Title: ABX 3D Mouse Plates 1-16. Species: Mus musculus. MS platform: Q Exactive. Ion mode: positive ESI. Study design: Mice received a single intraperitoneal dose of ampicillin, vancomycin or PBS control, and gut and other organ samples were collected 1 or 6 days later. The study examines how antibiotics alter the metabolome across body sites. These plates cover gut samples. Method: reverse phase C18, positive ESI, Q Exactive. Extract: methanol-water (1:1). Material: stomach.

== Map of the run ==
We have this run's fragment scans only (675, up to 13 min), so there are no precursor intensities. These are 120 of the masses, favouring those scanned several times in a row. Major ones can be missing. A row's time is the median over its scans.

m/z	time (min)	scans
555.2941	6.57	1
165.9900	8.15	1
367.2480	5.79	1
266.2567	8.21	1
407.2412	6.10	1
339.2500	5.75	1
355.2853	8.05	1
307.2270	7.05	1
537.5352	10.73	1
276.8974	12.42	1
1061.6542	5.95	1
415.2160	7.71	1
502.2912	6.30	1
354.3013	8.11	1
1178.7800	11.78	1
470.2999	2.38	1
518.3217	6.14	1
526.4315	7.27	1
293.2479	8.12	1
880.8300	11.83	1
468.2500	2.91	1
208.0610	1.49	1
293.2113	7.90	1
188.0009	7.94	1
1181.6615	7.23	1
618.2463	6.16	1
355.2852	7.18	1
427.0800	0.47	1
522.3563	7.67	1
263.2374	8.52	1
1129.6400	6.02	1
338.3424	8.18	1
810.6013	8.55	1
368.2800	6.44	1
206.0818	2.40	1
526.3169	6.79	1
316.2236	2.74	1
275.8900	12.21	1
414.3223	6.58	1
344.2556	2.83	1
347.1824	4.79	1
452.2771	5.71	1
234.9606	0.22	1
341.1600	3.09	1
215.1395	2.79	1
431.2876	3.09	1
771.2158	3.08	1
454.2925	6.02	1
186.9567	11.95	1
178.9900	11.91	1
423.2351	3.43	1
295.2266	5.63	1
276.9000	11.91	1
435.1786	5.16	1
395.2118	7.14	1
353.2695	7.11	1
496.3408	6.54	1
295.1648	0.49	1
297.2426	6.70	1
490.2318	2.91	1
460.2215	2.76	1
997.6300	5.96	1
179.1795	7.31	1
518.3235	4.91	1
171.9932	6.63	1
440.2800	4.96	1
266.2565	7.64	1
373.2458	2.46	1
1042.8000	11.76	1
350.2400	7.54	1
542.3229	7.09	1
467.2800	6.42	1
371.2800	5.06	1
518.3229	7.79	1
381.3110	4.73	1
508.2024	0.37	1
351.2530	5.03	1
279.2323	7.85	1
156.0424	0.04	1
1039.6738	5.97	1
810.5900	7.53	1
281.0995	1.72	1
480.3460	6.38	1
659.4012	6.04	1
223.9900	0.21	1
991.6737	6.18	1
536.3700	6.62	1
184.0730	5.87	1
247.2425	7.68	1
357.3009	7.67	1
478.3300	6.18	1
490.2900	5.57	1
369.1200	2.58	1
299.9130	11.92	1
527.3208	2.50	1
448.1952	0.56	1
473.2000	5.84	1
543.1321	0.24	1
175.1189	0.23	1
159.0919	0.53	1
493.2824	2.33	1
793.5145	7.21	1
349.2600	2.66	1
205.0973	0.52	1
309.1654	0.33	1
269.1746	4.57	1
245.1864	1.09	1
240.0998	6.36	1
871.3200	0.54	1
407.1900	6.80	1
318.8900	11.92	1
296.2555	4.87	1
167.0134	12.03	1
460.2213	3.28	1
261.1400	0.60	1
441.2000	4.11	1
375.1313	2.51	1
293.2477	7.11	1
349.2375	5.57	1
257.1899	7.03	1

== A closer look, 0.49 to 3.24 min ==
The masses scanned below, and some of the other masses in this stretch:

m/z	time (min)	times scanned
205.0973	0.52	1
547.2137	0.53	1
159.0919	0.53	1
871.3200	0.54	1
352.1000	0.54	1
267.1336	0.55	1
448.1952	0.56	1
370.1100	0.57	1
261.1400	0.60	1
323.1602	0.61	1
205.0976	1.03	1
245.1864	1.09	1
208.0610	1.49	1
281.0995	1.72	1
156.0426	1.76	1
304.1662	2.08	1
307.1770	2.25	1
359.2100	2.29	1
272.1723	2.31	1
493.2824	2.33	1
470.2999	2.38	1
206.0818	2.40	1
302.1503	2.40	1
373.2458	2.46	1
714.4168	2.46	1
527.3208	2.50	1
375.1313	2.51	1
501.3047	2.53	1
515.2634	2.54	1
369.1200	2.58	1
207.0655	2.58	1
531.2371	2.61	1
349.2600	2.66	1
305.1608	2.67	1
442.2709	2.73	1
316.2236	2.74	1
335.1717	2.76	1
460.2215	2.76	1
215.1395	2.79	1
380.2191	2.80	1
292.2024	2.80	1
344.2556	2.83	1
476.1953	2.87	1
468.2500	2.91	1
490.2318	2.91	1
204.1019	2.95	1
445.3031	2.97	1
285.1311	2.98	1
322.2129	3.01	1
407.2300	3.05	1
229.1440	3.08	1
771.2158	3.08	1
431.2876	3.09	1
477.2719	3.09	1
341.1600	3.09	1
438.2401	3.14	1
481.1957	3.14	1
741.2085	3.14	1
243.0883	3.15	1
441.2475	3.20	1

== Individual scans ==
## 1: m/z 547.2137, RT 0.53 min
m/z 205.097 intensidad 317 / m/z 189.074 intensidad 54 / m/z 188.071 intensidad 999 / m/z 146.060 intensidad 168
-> C22H32N6NaO9+; most likely C22H32N6O9 as [M+Na]+. No structure assigned. This ion alone may not settle the call.
Peak assignments:
- 146.060 C9H8NO+
- 188.071 C11H10NO2+
- 205.097 C11H13N2O2+

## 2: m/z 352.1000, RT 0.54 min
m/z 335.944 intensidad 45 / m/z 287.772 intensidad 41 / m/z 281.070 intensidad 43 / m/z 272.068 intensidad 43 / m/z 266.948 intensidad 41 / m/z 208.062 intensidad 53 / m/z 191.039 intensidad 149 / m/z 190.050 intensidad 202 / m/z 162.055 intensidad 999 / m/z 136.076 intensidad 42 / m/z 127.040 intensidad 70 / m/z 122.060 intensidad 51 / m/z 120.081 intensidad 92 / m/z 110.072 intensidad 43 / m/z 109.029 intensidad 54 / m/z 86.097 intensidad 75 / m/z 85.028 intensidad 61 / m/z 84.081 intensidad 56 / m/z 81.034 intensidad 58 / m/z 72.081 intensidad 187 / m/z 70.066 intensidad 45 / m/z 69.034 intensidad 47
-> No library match. No confident formula. Fragments with one fitting formula: 127.040 C6H7O3+, 120.081 C8H10N+, 109.029 C6H5O2+, 86.097 C5H12N+, 85.028 C4H5O2+, 84.081 C5H10N+, 81.034 C5H5O+, 72.081 C4H10N+.

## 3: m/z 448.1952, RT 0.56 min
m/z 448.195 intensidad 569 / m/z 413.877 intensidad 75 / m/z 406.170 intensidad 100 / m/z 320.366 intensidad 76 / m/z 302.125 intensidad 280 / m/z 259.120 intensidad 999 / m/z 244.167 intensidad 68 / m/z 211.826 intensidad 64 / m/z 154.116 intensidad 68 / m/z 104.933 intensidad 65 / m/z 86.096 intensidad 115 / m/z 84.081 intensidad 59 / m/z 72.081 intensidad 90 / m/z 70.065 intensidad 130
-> Ion formula probably C19H26N7O6+.
Peak assignments:
- 70.065 C4H8N+
- 72.081 C4H10N+
- 84.081 C5H10N+
- 86.096 C5H12N+
- 244.167 C11H22N3O3+
- 259.120 C13H15N4O2+ (C6H11N3O4 lost)
- 302.125 C14H16N5O3+ (C5H10N2O3 lost)
- 448.195 C19H26N7O6+ precursor
Chance of each structure for C19H25N7O6 [M+H]+:
- NC1=NC2NCC(CNc3ccc(C(=O)NC(CCC(=O)O)C(=O)O)cc3)NC2C(=O)N1 0.33
- none of these 0.67

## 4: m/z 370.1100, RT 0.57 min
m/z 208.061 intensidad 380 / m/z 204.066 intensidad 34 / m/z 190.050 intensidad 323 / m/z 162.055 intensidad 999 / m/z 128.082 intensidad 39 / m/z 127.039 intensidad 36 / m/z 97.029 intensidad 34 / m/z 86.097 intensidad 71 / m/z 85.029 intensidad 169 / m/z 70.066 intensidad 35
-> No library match. No confident formula. Fragments with one fitting formula: 86.097 C5H12N+, 85.029 C4H5O2+.

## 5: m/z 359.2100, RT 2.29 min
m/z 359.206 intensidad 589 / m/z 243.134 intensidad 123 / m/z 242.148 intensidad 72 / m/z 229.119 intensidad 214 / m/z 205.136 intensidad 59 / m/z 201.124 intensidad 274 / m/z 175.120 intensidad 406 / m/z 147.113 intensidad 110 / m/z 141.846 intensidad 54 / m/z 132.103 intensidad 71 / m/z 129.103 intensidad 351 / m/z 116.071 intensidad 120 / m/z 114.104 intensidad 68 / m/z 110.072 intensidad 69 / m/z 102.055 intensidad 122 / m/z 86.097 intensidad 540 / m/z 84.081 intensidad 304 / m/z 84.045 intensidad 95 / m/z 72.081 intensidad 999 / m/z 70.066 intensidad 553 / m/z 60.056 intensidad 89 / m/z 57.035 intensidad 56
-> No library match. No confident formula. Fragments with one fitting formula: 147.113 C6H15N2O2+, 129.103 C6H13N2O+, 116.071 C5H10NO2+, 102.055 C4H8NO2+, 86.097 C5H12N+, 84.081 C5H10N+, 84.045 C4H6NO+, 72.081 C4H10N+, 70.066 C4H8N+. Often a marker: 86.097 (leucine or isoleucine immonium), 84.081 (lysine or pipecolate immonium), 70.066 (proline immonium); isomers are possible.

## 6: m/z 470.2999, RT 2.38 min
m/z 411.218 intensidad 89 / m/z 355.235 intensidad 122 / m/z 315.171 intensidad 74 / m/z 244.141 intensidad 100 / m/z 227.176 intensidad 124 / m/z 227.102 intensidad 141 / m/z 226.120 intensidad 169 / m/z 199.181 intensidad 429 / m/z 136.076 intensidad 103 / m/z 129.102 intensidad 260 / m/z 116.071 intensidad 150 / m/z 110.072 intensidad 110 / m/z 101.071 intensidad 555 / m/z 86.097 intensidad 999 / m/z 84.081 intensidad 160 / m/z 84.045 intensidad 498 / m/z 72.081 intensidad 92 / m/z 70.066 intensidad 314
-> C22H40N5O6+; most likely C22H39N5O6 as [M+H]+. No structure assigned.
Peak assignments:
- 70.066 C4H8N+
- 72.081 C4H10N+
- 84.045 C4H6NO+
- 84.081 C5H10N+
- 86.097 C5H12N+
- 101.071 C4H9N2O+
- 110.072 C5H8N3+
- 116.071 C5H10NO2+
- 129.102 C6H13N2O+
- 136.076 C8H10NO+
- 199.181 C11H23N2O+
- 226.120 C10H16N3O3+
- 227.102 C8H13N5O3+•
- 227.176 C12H23N2O2+
- 244.141 C9H18N5O3+
- 355.235 C17H31N4O4+ (C5H9NO2 lost)

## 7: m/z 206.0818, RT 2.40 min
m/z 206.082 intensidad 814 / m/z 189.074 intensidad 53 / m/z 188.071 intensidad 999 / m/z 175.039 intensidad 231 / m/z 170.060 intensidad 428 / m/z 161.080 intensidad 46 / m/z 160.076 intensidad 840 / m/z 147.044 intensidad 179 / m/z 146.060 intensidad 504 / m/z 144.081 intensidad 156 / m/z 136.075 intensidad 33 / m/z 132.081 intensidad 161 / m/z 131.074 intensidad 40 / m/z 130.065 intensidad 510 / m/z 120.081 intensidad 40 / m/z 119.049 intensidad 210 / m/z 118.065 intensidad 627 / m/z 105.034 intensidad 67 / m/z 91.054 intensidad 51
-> C11H11NO3, seen as [M+H]+. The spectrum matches Indolelactic acid, O=C(O)C(O)Cc1c[nH]c2ccccc12 (MSI level 2).
Peak assignments:
- 118.065 C8H8N+ (*c1c[nH]c2ccccc12)
- 130.065 C9H8N+ indolylmethyl (quinolinium)
- 132.081 C9H10N+ (*Cc1c[nH]c2ccccc12)
- 144.081 C10H10N+ (CH2O3 lost)
- 146.060 C9H8NO+ (C2H4O2 lost)
- 160.076 C10H10NO+ (CH2O2 lost)
- 170.060 C11H8NO+ (2 H2O lost)
- 188.071 C11H10NO2+ (H2O lost)
- 206.082 C11H12NO3+ precursor

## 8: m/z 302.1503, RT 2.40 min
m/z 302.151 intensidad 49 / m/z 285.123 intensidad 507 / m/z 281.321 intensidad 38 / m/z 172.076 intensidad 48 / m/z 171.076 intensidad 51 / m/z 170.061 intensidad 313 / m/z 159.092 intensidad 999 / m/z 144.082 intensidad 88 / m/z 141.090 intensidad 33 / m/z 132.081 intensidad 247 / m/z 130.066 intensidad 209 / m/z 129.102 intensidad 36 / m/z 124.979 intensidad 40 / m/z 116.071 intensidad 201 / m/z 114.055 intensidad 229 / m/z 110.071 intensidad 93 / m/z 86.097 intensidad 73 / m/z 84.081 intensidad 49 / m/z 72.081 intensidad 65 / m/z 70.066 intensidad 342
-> [M+H]+ of C16H19N3O3: trp-pro, NC(Cc1c[nH]c2ccccc12)C(=O)N1CCCC1C(=O)O, or an isomer much like it.
Peak assignments:
- 70.066 C4H8N+
- 72.081 C4H10N+
- 84.081 C5H10N+
- 86.097 C5H12N+
- 110.071 C5H8N3+ (C11H12O3 lost)
- 114.055 C5H8NO2+ (C11H12N2O lost)
- 116.071 C5H10NO2+ (C11H10N2O lost)
- 130.066 C9H8N+ (C7H12N2O3 lost)
- 132.081 C9H10N+ (C7H10N2O3 lost)
- 144.082 C10H10N+ (C6H10N2O3 lost)
- 159.092 C10H11N2+ (C6H9NO3 lost)
- 170.061 C11H8NO+ (C5H12N2O2 lost)
- 171.076 C7H11N2O3+ (C9H9N lost)
- 172.076 C11H10NO+ (C5H10N2O2 lost)
- 285.123 C16H17N2O3+ (NH3 lost)
- 302.151 C16H20N3O3+ precursor

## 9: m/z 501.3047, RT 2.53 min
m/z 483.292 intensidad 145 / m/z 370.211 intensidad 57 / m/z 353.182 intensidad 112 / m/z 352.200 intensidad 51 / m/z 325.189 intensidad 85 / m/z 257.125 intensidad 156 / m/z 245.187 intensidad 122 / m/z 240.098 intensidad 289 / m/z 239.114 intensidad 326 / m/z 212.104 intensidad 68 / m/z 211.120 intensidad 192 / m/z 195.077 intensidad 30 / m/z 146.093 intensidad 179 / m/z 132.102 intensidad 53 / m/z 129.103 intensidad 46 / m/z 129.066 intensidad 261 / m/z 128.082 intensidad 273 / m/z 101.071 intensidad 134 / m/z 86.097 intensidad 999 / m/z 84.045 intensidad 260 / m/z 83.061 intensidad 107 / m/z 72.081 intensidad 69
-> C22H41N6O7+; most likely C22H40N6O7 as [M+H]+. No structure assigned.
Peak assignments:
- 72.081 C4H10N+
- 83.061 C4H7N2+
- 84.045 C4H6NO+
- 86.097 C5H12N+
- 101.071 C4H9N2O+
- 128.082 C5H10N3O+
- 129.066 C5H9N2O2+
- 129.103 C6H13N2O+
- 132.102 C6H14NO2+
- 146.093 C5H12N3O2+
- 211.120 C9H15N4O2+
- 212.104 C9H14N3O3+
- 240.098 C10H14N3O4+
- 245.187 C12H25N2O3+
- 257.125 C10H17N4O4+
- 325.189 C15H25N4O4+ (C7H16N2O3 lost)
- 352.200 C16H26N5O4+ (C6H15NO3 lost)
- 353.182 C16H25N4O5+ (C6H16N2O2 lost)
- 483.292 C22H39N6O6+ (H2O lost)

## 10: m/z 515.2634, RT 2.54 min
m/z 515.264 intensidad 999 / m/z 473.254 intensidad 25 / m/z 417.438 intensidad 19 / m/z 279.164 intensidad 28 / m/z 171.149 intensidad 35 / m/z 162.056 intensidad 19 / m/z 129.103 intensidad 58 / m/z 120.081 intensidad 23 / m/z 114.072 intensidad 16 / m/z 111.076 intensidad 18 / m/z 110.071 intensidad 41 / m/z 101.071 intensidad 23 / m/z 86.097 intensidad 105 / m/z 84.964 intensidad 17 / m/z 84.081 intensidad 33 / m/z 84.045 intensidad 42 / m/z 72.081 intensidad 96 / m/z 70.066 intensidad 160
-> Tentatively O=C1C2c3cc(ccc3OC2c2ccc(O)cc2)C2CC(O)=NCCCN1CCCCNCCCN2 or a related isomer (C28H36N4O4, [M+Na]+). This ion alone may not settle the call.
Peak assignments:
- 70.066 C4H8N+
- 72.081 C4H10N+
- 84.045 C4H6NO+
- 84.081 C5H10N+
- 86.097 C5H12N+
- 101.071 C4H9N2O+
- 110.071 C5H8N3+
- 120.081 C8H10N+
- 129.103 C6H13N2O+
- 162.056 C9H8NO2+
- 171.149 C9H19N2O+
- 279.164 C19H21NO+•
- 473.254 C26H34N4NaO3+ (C2H2O lost)
- 515.264 C28H36N4NaO4+ precursor

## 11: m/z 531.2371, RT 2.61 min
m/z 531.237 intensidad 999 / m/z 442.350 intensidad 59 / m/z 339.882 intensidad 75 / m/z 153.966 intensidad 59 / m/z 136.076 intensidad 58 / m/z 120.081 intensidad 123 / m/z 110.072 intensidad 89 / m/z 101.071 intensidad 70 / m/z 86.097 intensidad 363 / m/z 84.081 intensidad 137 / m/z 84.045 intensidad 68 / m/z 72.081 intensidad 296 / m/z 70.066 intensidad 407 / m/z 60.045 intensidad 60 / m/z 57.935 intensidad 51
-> Appears at about the same time as scan 10, and together they fit one molecule, C28H36N4O4, as [M+Na]+ there and [M+K]+ here. Going by this scan only: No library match. No confident formula. Fragments with one fitting formula: 120.081 C8H10N+, 101.071 C4H9N2O+, 86.097 C5H12N+, 84.081 C5H10N+, 84.045 C4H6NO+, 72.081 C4H10N+, 70.066 C4H8N+, 60.045 C2H6NO+. Often a marker: 120.081 (phenylalanine immonium), 86.097 (leucine or isoleucine immonium), 84.081 (lysine or pipecolate immonium); isomers are possible.

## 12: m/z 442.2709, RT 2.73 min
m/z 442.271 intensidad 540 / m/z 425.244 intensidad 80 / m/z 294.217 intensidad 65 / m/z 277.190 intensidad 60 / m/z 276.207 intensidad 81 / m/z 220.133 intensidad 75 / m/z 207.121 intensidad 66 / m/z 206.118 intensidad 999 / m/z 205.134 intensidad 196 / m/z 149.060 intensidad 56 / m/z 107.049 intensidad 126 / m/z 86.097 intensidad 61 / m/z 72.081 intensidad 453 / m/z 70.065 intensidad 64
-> C25H36N3O4+; most likely C25H35N3O4 as [M+H]+. No structure assigned. Class: Phenols.
Peak assignments:
- 70.065 C4H8N+
- 72.081 C4H10N+
- 86.097 C5H12N+
- 107.049 C7H7O+
- 149.060 C9H9O2+
- 205.134 C12H17N2O+
- 206.118 C12H16NO2+
- 220.133 C13H18NO2+
- 276.207 C16H26N3O+ (C9H10O3 lost)
- 294.217 C16H28N3O2+ (C9H8O2 lost)
- 425.244 C25H33N2O4+ (NH3 lost)
- 442.271 C25H36N3O4+ precursor
Chance of each structure for C25H35N3O4 [M+H]+:
- NCCCCN(CCCNC(=O)CCc1ccc(O)cc1)C(=O)CCc1ccc(O)cc1 (in silico) 0.17
- O=C(CCc1ccc(O)cc1)NCCCCNCCCNC(=O)CCc1ccc(O)cc1 (in silico) 0.03
- none of these 0.80

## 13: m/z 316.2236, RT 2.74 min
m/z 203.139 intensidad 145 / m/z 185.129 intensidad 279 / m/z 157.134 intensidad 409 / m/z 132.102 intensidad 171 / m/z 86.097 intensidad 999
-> C15H30N3O4+; most likely C15H29N3O4 as [M+H]+. No structure assigned.
Peak assignments:
- 86.097 C5H12N+
- 132.102 C6H14NO2+ (C9H16N2O2 lost)
- 157.134 C8H17N2O+ (C7H13NO3 lost)
- 185.129 C9H17N2O2+ (C6H13NO2 lost)
- 203.139 C9H19N2O3+ (C6H11NO lost)
Chance of each structure for C15H29N3O4 [M+H]+:
- Leu-Ala-Leu, CC(C)CC(N)C(=O)NC(C)C(=O)NC(CC(C)C)C(=O)O 0.13
- none of these 0.87

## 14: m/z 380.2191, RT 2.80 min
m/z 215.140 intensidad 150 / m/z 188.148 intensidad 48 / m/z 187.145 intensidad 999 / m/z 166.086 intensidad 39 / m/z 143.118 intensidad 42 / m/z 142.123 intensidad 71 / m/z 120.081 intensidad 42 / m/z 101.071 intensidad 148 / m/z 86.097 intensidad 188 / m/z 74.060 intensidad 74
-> C19H30N3O5+; most likely C19H29N3O5 as [M+H]+. No structure assigned.
Peak assignments:
- 74.060 C3H8NO+
- 86.097 C5H12N+
- 101.071 C4H9N2O+
- 120.081 C8H10N+
- 142.123 C8H16NO+
- 143.118 C7H15N2O+
- 187.145 C9H19N2O2+ (C10H11NO3 lost)
- 215.140 C10H19N2O3+ (C9H11NO2 lost)
Chance of each structure for C19H29N3O5 [M+H]+:
- Thr-Ile-Phe, CCC(C)C(NC(=O)C(N)C(C)O)C(=O)NC(Cc1ccccc1)C(=O)O 0.44
- Thr-Leu-Phe, CC(C)CC(NC(=O)C(N)C(C)O)C(=O)NC(Cc1ccccc1)C(=O)O 0.07
- none of these 0.49

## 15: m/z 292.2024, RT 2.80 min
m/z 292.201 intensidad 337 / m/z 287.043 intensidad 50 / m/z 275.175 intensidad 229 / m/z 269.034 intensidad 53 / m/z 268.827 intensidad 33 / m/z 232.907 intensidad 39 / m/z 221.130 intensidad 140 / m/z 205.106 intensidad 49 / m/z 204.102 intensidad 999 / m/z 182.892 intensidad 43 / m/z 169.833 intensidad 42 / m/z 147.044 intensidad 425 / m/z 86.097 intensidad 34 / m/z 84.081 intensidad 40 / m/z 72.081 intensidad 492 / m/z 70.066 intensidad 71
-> C16H26N3O2+; most likely C16H25N3O2 as [M+H]+. No structure assigned.
Peak assignments:
- 70.066 C4H8N+
- 72.081 C4H10N+
- 84.081 C5H10N+
- 147.044 C9H7O2+ (C7H19N3 lost)
- 204.102 C12H14NO2+ (C4H12N2 lost)
- 221.130 C12H17N2O2+ (C4H9N lost)
- 275.175 C16H23N2O2+ (NH3 lost)
- 292.201 C16H26N3O2+ precursor
Chance of each structure for C16H25N3O2 [M+H]+:
- NCCCCNCCCNC(=O)C=Cc1ccc(O)cc1 (in silico) 0.19
- p-Coumaroyl spermidine, NCCCNCCCCNC(=O)C=Cc1ccc(O)cc1 0.13
- none of these 0.68

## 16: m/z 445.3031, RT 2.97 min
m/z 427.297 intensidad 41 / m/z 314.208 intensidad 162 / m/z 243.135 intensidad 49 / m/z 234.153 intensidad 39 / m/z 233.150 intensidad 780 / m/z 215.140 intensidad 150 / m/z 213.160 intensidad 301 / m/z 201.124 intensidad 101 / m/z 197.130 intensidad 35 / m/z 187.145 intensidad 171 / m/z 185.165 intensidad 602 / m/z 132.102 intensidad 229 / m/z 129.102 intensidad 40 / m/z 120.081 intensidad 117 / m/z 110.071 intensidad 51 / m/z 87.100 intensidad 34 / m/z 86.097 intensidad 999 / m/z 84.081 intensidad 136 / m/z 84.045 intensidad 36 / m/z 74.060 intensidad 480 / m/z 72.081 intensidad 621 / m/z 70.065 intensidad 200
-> C21H41N4O6+; most likely C21H40N4O6 as [M+H]+. No structure assigned.
Peak assignments:
- 70.065 C4H8N+
- 72.081 C4H10N+
- 74.060 C3H8NO+
- 84.081 C5H10N+
- 86.097 C5H12N+
- 110.071 C5H8N3+
- 120.081 C8H10N+
- 129.102 C6H13N2O+
- 132.102 C6H14NO2+
- 185.165 C10H21N2O+
- 187.145 C9H19N2O2+
- 201.124 C9H17N2O3+
- 213.160 C11H21N2O2+
- 215.140 C10H19N2O3+
- 233.150 C10H21N2O4+
- 243.135 C11H19N2O4+
- 314.208 C15H28N3O4+ (C6H13NO2 lost)

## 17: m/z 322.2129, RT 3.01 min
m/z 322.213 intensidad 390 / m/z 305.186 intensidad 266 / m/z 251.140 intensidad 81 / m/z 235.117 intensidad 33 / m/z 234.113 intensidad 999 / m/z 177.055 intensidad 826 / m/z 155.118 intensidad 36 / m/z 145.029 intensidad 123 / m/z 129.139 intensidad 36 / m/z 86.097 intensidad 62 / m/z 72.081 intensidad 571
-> C17H28N3O3+; most likely C17H27N3O3 as [M+H]+. No structure assigned.
Peak assignments:
- 72.081 C4H10N+
- 86.097 C5H12N+
- 145.029 C9H5O2+
- 177.055 C10H9O3+ (C7H19N3 lost)
- 234.113 C13H16NO3+ (C4H12N2 lost)
- 251.140 C13H19N2O3+ (C4H9N lost)
- 305.186 C17H25N2O3+ (NH3 lost)
- 322.213 C17H28N3O3+ precursor
Chance of each structure for C17H27N3O3 [M+H]+:
- COc1cc(C=CC(=O)NCCCNCCCCN)ccc1O (in silico) 0.18
- COc1cc(C=CC(=O)NCCCCNCCCN)ccc1O 0.16
- none of these 0.66

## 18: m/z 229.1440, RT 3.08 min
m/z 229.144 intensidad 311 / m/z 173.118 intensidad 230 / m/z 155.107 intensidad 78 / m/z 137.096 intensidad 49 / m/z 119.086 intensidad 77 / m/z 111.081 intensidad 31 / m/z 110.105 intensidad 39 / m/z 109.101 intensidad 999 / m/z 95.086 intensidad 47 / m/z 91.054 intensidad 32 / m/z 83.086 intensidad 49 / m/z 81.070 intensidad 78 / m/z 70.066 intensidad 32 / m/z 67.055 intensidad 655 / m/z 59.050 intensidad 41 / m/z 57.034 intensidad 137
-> C12H21O4+; most likely C12H20O4 as [M+H]+. No structure assigned.
Peak assignments:
- 57.034 C3H5O+ (C9H16O3 lost)
- 59.050 C3H7O+ (C9H14O3 lost)
- 67.055 C5H7+ (C7H14O4 lost)
- 81.070 C6H9+ (C6H12O4 lost)
- 83.086 C6H11+ (C6H10O4 lost)
- 95.086 C7H11+ (C5H10O4 lost)
- 109.101 C8H13+ (C4H8O4 lost)
- 119.086 C9H11+
- 137.096 C9H13O+ (C3H8O3 lost)
- 155.107 C9H15O2+ (C3H6O2 lost)
- 173.118 C9H17O3+ (C3H4O lost)
- 229.144 C12H21O4+ precursor

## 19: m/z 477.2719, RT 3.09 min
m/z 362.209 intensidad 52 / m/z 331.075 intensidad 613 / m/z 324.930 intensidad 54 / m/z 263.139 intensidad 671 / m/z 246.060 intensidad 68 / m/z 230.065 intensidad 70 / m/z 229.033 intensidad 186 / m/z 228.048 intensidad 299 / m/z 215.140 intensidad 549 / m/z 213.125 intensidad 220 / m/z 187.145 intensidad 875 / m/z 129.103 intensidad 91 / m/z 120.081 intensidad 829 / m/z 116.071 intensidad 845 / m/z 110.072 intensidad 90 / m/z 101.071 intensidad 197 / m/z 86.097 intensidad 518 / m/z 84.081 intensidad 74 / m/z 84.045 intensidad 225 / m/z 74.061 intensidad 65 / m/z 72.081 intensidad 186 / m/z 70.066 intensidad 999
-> C24H37N4O6+; most likely C24H36N4O6 as [M+H]+. No structure assigned.
Peak assignments:
- 70.066 C4H8N+
- 72.081 C4H10N+
- 74.061 C3H8NO+
- 84.045 C4H6NO+
- 84.081 C5H10N+
- 86.097 C5H12N+
- 101.071 C4H9N2O+
- 110.072 C5H8N3+
- 116.071 C5H10NO2+
- 120.081 C8H10N+
- 129.103 C6H13N2O+
- 187.145 C9H19N2O2+
- 213.125 C10H17N2O3+
- 215.140 C10H19N2O3+
- 229.033 C7H7N3O6+•
- 263.139 C14H19N2O3+
- 362.209 C19H28N3O4+ (C5H9NO2 lost)
Chance of each structure for C24H36N4O6 [M+H]+:
- CCC(C)C(NC(=O)C(N)C(C)O)C(=O)NC(Cc1ccccc1)C(=O)N1CCCC1C(=O)O (in silico) 0.07
- CC(C)CC(NC(=O)C(N)C(C)O)C(=O)NC(Cc1ccccc1)C(=O)N1CCCC1C(=O)O (in silico) 0.04
- none of these 0.89

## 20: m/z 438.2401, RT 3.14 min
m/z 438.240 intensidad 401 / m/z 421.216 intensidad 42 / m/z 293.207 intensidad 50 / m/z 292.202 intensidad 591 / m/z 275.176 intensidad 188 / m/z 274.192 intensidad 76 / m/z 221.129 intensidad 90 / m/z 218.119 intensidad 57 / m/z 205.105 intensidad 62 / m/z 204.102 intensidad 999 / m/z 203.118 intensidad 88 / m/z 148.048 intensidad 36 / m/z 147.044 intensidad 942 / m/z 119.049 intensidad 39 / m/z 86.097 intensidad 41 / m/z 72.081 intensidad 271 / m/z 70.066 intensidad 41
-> C25H31N3O4, [M+H]+: Dicoumaroyl Spermidine or an isomer (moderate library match). O=C(C=Cc1ccc(O)cc1)NCCCCNCCCNC(=O)C=Cc1ccc(O)cc1.
Peak assignments:
- 72.081 C4H10N+
- 119.049 C8H7O+
- 147.044 C9H7O2+
- 203.118 C12H15N2O+
- 204.102 C12H14NO2+
- 221.129 C12H17N2O2+
- 274.192 C16H24N3O+ (C9H8O3 lost)
- 275.176 C16H23N2O2+ (C9H9NO2 lost)
- 292.202 C16H26N3O2+ (C9H6O2 lost)
- 438.240 C25H32N3O4+ precursor

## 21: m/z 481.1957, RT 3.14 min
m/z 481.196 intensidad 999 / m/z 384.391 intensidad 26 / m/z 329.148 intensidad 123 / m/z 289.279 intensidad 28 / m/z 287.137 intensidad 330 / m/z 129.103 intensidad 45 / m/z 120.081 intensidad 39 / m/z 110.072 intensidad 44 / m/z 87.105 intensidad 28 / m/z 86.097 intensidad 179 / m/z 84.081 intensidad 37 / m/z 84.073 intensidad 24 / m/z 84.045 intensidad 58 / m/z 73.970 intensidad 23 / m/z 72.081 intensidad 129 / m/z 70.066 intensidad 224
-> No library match. No confident formula. Fragments with one fitting formula: 129.103 C6H13N2O+, 120.081 C8H10N+, 86.097 C5H12N+, 84.081 C5H10N+, 84.045 C4H6NO+, 72.081 C4H10N+, 70.066 C4H8N+. Often a marker: 86.097 (leucine or isoleucine immonium), 84.045 (glutamate or glutamine fragment), 70.066 (proline immonium); isomers are possible.

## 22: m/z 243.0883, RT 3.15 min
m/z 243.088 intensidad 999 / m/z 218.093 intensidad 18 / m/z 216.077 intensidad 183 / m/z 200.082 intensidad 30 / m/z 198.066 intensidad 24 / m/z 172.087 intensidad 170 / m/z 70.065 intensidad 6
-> [M+H]+ of C12H10N4O2: lumichrome, Cc1cc2nc3[nH]c(=O)[nH]c(=O)c3nc2cc1C. Class: Pteridines and derivatives.
Peak assignments:
- 172.087 C10H10N3+ (C2HNO2 lost)
- 198.066 C11H8N3O+ (CH3NO lost)
- 200.082 C11H10N3O+ (HNCO lost)
- 216.077 C11H10N3O2+ (HCN lost)
- 243.088 C12H11N4O2+ precursor
Chance of each structure for C12H10N4O2 [M+H]+:
- lumichrome, Cc1cc2nc3[nH]c(=O)[nH]c(=O)c3nc2cc1C 0.95
- none of these 0.05

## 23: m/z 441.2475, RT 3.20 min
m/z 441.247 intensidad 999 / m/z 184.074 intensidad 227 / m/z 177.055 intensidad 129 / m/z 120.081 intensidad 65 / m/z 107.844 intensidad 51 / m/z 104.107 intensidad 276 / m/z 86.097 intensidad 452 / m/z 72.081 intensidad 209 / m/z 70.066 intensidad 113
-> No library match. No confident formula. Fragments with one fitting formula: 120.081 C8H10N+, 104.107 C5H14NO+, 86.097 C5H12N+, 72.081 C4H10N+, 70.066 C4H8N+. Often a marker: 104.107 (choline), 70.066 (proline immonium); isomers are possible.

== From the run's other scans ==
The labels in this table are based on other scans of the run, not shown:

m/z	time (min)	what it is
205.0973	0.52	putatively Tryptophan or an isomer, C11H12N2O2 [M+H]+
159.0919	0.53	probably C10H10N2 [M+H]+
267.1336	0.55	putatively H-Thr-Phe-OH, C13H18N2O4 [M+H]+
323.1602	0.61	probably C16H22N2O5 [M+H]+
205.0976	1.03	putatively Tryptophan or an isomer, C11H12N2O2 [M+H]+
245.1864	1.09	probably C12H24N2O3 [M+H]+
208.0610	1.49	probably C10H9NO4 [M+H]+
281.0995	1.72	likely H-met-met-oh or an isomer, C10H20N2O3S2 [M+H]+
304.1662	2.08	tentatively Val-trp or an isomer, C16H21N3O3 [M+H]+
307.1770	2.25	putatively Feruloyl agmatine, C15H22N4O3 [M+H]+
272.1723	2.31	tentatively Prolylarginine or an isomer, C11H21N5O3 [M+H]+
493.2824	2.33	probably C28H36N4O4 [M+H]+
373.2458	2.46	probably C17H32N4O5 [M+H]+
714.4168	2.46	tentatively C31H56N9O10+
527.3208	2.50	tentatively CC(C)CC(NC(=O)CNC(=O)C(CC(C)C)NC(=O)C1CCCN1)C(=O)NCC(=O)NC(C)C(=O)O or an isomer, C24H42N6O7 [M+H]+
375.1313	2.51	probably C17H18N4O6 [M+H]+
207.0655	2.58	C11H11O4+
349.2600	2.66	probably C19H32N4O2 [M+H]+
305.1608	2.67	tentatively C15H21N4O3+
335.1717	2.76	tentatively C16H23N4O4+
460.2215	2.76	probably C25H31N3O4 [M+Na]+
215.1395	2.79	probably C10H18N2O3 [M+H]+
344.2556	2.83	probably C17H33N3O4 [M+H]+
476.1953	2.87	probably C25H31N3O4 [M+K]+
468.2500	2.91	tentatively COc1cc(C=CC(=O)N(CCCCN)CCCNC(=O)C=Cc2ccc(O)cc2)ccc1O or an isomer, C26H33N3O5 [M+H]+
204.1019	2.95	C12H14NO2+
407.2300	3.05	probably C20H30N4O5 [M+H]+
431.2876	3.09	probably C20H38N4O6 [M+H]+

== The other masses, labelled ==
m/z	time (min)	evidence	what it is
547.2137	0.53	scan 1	probably C22H32N6O9 [M+Na]+
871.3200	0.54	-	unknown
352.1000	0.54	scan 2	unknown
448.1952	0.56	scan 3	tentatively C19H26N7O6+
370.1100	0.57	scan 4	unknown
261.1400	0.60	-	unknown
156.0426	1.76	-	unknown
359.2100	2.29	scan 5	unknown
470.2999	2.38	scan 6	probably C22H39N5O6 [M+H]+
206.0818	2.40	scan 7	putatively Indolelactic acid, C11H11NO3 [M+H]+
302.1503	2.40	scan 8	trp-pro or an isomer, C16H19N3O3 [M+H]+
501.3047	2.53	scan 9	probably C22H40N6O7 [M+H]+
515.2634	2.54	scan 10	tentatively O=C1C2c3cc(ccc3OC2c2ccc(O)cc2)C2CC(O)=NCCCN1CCCCNCCCN2 or an isomer, C28H36N4O4 [M+Na]+
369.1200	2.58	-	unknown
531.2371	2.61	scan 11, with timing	probably [M+K]+ of the molecule that gives 515.2634 (C28H36N4O4)
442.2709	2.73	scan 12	probably C25H35N3O4 [M+H]+
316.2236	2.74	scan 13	probably C15H29N3O4 [M+H]+
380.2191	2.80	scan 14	probably C19H29N3O5 [M+H]+
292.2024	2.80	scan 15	probably C16H25N3O2 [M+H]+
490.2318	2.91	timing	probably [M+Na]+ of the molecule that gives 468.2500 (C26H33N3O5)
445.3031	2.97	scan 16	probably C21H40N4O6 [M+H]+
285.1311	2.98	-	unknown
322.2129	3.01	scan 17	probably C17H27N3O3 [M+H]+
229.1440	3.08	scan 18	probably C12H20O4 [M+H]+
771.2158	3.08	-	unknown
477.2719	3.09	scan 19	probably C24H36N4O6 [M+H]+
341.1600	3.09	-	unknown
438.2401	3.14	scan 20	tentatively Dicoumaroyl Spermidine or an isomer, C25H31N3O4 [M+H]+
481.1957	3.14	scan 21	unknown
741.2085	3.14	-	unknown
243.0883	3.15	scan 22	lumichrome, C12H10N4O2 [M+H]+
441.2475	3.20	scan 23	unknown

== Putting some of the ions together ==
- At 2.54 min, 2 masses probably come from one molecule, tentatively O=C1C2c3cc(ccc3OC2c2ccc(O)cc2)C2CC(O)=NCCCN1CCCCNCCCN2 or an isomer (C28H36N4O4): 515.2634 [M+Na]+ and 531.2371 [M+K]+.
- At 2.91 min, 2 masses probably come from one molecule, tentatively COc1cc(C=CC(=O)N(CCCCN)CCCNC(=O)C=Cc2ccc(O)cc2)ccc1O or an isomer (C26H33N3O5): 468.2500 [M+H]+ and 490.2318 [M+Na]+.